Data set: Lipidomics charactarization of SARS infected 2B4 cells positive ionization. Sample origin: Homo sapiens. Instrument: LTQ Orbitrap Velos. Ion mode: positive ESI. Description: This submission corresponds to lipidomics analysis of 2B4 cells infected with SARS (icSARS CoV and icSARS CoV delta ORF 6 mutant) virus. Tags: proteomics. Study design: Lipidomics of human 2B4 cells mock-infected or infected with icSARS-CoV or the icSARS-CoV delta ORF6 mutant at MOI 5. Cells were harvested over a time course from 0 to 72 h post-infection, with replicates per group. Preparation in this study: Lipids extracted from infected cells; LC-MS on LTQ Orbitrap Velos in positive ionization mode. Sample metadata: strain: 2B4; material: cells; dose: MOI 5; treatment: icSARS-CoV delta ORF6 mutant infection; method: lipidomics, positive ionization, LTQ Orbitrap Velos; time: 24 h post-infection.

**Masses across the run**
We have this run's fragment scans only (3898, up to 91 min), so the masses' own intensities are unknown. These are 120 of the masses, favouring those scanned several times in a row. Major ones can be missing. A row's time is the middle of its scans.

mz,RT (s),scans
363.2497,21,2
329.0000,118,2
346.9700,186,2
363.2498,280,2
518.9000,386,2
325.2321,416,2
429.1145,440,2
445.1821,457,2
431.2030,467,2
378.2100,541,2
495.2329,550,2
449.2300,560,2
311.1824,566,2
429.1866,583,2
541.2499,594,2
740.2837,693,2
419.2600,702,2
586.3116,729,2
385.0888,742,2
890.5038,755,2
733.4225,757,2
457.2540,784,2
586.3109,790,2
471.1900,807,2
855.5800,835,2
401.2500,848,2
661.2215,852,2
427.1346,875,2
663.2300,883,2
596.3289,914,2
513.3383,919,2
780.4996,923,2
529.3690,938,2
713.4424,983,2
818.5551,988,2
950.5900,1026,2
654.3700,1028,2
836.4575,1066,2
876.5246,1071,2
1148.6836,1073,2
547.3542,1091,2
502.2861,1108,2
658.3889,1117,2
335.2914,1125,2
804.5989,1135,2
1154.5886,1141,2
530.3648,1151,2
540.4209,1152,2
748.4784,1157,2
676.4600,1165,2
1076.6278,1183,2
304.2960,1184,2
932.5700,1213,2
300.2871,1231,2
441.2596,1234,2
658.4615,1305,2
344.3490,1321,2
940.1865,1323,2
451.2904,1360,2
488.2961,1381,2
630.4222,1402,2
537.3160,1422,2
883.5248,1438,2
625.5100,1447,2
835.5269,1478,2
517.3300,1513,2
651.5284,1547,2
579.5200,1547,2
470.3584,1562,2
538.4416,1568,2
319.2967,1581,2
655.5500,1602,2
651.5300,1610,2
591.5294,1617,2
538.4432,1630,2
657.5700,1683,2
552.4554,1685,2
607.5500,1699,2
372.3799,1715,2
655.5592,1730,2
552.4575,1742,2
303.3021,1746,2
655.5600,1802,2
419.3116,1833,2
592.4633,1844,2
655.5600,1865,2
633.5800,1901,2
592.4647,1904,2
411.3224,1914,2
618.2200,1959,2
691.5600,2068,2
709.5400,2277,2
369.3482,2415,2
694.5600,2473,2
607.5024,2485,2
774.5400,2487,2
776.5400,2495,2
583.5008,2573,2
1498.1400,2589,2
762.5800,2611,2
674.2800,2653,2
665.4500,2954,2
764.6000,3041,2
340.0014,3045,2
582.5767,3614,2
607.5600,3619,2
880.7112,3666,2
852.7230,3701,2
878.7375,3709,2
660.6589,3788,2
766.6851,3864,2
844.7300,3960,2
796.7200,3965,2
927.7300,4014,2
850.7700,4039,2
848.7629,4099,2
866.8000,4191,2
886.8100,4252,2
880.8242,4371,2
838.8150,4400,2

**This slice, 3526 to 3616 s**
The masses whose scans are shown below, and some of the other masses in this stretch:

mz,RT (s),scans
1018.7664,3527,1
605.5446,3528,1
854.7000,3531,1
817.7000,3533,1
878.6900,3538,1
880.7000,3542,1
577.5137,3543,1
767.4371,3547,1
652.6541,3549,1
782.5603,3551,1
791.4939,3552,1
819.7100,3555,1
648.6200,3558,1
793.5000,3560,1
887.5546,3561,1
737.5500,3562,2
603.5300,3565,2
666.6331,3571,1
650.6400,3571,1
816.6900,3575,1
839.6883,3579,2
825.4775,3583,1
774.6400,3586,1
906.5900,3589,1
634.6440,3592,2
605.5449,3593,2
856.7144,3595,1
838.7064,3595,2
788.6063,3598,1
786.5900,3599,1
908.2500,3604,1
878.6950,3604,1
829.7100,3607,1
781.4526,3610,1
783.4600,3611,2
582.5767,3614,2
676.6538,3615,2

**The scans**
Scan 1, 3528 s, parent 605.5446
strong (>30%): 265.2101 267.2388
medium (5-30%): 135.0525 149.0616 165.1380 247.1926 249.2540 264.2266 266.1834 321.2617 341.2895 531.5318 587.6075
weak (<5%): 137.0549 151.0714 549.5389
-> Ion formula C39H73O4+; adduct and structure open. A better scan would help confirm this.

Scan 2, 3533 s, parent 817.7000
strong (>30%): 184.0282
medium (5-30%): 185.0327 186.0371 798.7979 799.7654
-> Ion formula probably C47H96N2O6P+. What was isolated is the M+2 isotope of that ion.

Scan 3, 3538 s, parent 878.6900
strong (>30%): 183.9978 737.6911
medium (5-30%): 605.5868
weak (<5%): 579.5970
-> Ion formula probably C52H97NO7P+. A better scan would help confirm this. Confidence 0.59.

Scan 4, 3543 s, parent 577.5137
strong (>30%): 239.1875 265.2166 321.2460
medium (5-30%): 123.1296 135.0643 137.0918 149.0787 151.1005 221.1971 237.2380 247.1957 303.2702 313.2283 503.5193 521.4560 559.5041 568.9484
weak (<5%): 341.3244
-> Ion formula C37H69O4+; adduct and structure open. A better scan would help confirm this.

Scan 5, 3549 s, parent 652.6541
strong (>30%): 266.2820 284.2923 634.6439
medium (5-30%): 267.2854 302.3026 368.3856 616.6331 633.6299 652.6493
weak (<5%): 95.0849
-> Ion C42H86NO3+, likely [M+H]+ of C42H85NO3; structure open. Confidence 0.99. Likely class: Sphingolipids.
Annotated peaks: m/z 652.6493 C42H86NO3+ precursor; m/z 634.6439 C42H84NO2+ (H2O lost); m/z 616.6331 C42H82NO+ (2 H2O lost); m/z 368.3856 C24H50NO+; m/z 302.3026 C18H40NO2+; m/z 284.2923 C18H38NO+; m/z 266.2820 C18H36N+; m/z 95.0849 C7H11+

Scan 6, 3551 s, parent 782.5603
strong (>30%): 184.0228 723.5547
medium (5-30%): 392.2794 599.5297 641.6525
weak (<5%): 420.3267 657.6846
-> Ion formula C42H82NNaO8P+; adduct and structure open. A better scan would help confirm this.

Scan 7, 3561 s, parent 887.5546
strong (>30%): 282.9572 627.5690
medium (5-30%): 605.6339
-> Ion formula C45H85NaO13P+; adduct and structure open. A better scan would help confirm this.

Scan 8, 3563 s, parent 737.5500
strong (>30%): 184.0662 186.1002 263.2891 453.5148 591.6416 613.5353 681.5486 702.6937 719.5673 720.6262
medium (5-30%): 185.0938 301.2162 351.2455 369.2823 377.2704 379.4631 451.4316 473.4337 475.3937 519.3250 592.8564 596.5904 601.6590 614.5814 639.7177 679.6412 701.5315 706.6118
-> Ion formula probably C42H78N2O6P+. A better scan would help confirm this.

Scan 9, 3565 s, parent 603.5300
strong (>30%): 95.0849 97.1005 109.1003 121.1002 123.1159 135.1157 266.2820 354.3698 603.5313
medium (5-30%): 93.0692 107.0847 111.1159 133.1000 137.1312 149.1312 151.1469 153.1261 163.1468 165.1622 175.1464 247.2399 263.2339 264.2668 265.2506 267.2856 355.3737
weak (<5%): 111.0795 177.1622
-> Ion C39H71O4+, likely [M+H-H2O]+ of C39H72O5; structure open. Confidence 0.88.
Annotated peaks: m/z 603.5313 C39H71O4+ precursor; m/z 265.2506 C18H33O+; m/z 263.2339 C18H31O+; m/z 247.2399 C18H31+; m/z 177.1622 C13H21+; m/z 175.1464 C13H19+; m/z 165.1622 C12H21+; m/z 163.1468 C12H19+; m/z 153.1261 C10H17O+; m/z 151.1469 C11H19+; m/z 149.1312 C11H17+; m/z 137.1312 C10H17+; m/z 135.1157 C10H15+; m/z 133.1000 C10H13+; m/z 123.1159 C9H15+; m/z 121.1002 C9H13+; m/z 111.1159 C8H15+; m/z 111.0795 C7H11O+; m/z 109.1003 C8H13+; m/z 107.0847 C8H11+; m/z 97.1005 C7H13+; m/z 95.0849 C7H11+; m/z 93.0692 C7H9+

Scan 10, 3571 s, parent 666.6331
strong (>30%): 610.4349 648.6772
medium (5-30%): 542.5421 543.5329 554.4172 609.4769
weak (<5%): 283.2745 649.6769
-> Ion formula probably C42H84NO4+. Some main peaks are unassigned, so the spectrum may be mixed.

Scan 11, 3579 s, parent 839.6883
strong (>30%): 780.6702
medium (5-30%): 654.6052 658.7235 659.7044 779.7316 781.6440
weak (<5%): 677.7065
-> Ion formula probably C47H97N2NaO6P+. A better scan would help confirm this.

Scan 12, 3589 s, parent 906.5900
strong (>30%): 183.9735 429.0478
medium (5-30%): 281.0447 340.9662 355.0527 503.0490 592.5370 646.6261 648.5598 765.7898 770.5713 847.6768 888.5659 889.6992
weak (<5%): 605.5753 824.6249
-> Ion formula probably C47H87NO13P+. What was isolated is the M+2 isotope of that ion.

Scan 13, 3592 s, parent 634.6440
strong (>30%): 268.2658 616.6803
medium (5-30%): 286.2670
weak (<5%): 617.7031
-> Ion formula C42H84NO2+; adduct and structure open. A better scan would help confirm this. Some main peaks are unassigned, so the spectrum may be mixed.

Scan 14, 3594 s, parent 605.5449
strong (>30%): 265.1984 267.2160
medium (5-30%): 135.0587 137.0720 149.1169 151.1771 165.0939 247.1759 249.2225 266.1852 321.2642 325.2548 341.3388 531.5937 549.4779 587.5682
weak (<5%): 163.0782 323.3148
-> Ion formula C39H73O4+; adduct and structure open. A better scan would help confirm this.

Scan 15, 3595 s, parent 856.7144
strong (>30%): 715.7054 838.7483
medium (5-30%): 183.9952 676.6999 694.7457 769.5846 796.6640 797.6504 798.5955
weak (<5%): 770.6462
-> Ion formula probably C50H98NO9+. A better scan would help confirm this. Some main peaks are unassigned, so the spectrum may be mixed.

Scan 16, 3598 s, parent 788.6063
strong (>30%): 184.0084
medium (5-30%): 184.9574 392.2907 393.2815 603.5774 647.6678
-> Ion formula probably C44H87NO8P+. A better scan would help confirm this.

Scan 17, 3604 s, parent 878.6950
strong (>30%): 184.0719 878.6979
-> Ion formula probably C52H97NO7P+. A better scan would help confirm this. Confidence 0.65.
Annotated peaks: m/z 878.6979 C52H97NO7P+ precursor; m/z 184.0719 C5H15NO4P+

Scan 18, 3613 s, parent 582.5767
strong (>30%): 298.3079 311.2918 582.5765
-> Ion formula C37H76NO3+; adduct and structure open. Confidence 0.95.
Annotated peaks: m/z 582.5765 C37H76NO3+ precursor; m/z 311.2918 C20H39O2+; m/z 298.3079 C19H40NO+

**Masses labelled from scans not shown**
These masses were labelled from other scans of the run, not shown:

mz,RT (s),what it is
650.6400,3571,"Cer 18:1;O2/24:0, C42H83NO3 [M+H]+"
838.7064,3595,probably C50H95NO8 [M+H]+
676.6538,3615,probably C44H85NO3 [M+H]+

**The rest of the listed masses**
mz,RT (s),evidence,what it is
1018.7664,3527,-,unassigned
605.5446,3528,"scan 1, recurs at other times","probably C39H73O4+ (perhaps background, or a peak's tail)"
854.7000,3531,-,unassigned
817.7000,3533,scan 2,perhaps an isotope peak of C47H96N2O6P+
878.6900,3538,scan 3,tentatively C52H97NO7P+
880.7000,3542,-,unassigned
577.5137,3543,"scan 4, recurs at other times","probably C37H69O4+ (perhaps background, or a peak's tail)"
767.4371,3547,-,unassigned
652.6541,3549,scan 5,probably C42H85NO3 [M+H]+
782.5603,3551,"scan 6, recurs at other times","probably C42H82NNaO8P+ (perhaps background, or a peak's tail)"
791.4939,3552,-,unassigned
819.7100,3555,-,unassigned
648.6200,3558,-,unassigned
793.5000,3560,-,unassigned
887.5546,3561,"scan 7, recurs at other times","probably C45H85NaO13P+ (perhaps background, or a peak's tail)"
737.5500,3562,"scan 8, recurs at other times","tentatively C42H78N2O6P+ (perhaps background, or a peak's tail)"
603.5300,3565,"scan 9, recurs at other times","probably C39H72O5 [M+H-H2O]+ (perhaps background, or a peak's tail)"
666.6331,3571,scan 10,tentatively C42H84NO4+ (the spectrum may be mixed)
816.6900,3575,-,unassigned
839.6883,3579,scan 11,tentatively C47H97N2NaO6P+
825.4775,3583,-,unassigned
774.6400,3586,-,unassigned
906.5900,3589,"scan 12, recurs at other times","perhaps an isotope peak of C47H87NO13P+ (perhaps background, or a peak's tail)"
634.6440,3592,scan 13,probably C42H84NO2+ (the spectrum may be mixed)
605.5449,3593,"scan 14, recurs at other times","probably C39H73O4+ (perhaps background, or a peak's tail)"
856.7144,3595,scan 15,tentatively C50H98NO9+ (the spectrum may be mixed)
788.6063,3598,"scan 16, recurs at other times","tentatively C44H87NO8P+ (perhaps background, or a peak's tail)"
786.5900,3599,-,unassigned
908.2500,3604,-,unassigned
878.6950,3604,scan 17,tentatively C52H97NO7P+
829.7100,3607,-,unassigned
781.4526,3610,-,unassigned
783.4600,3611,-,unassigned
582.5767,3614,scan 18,C37H76NO3+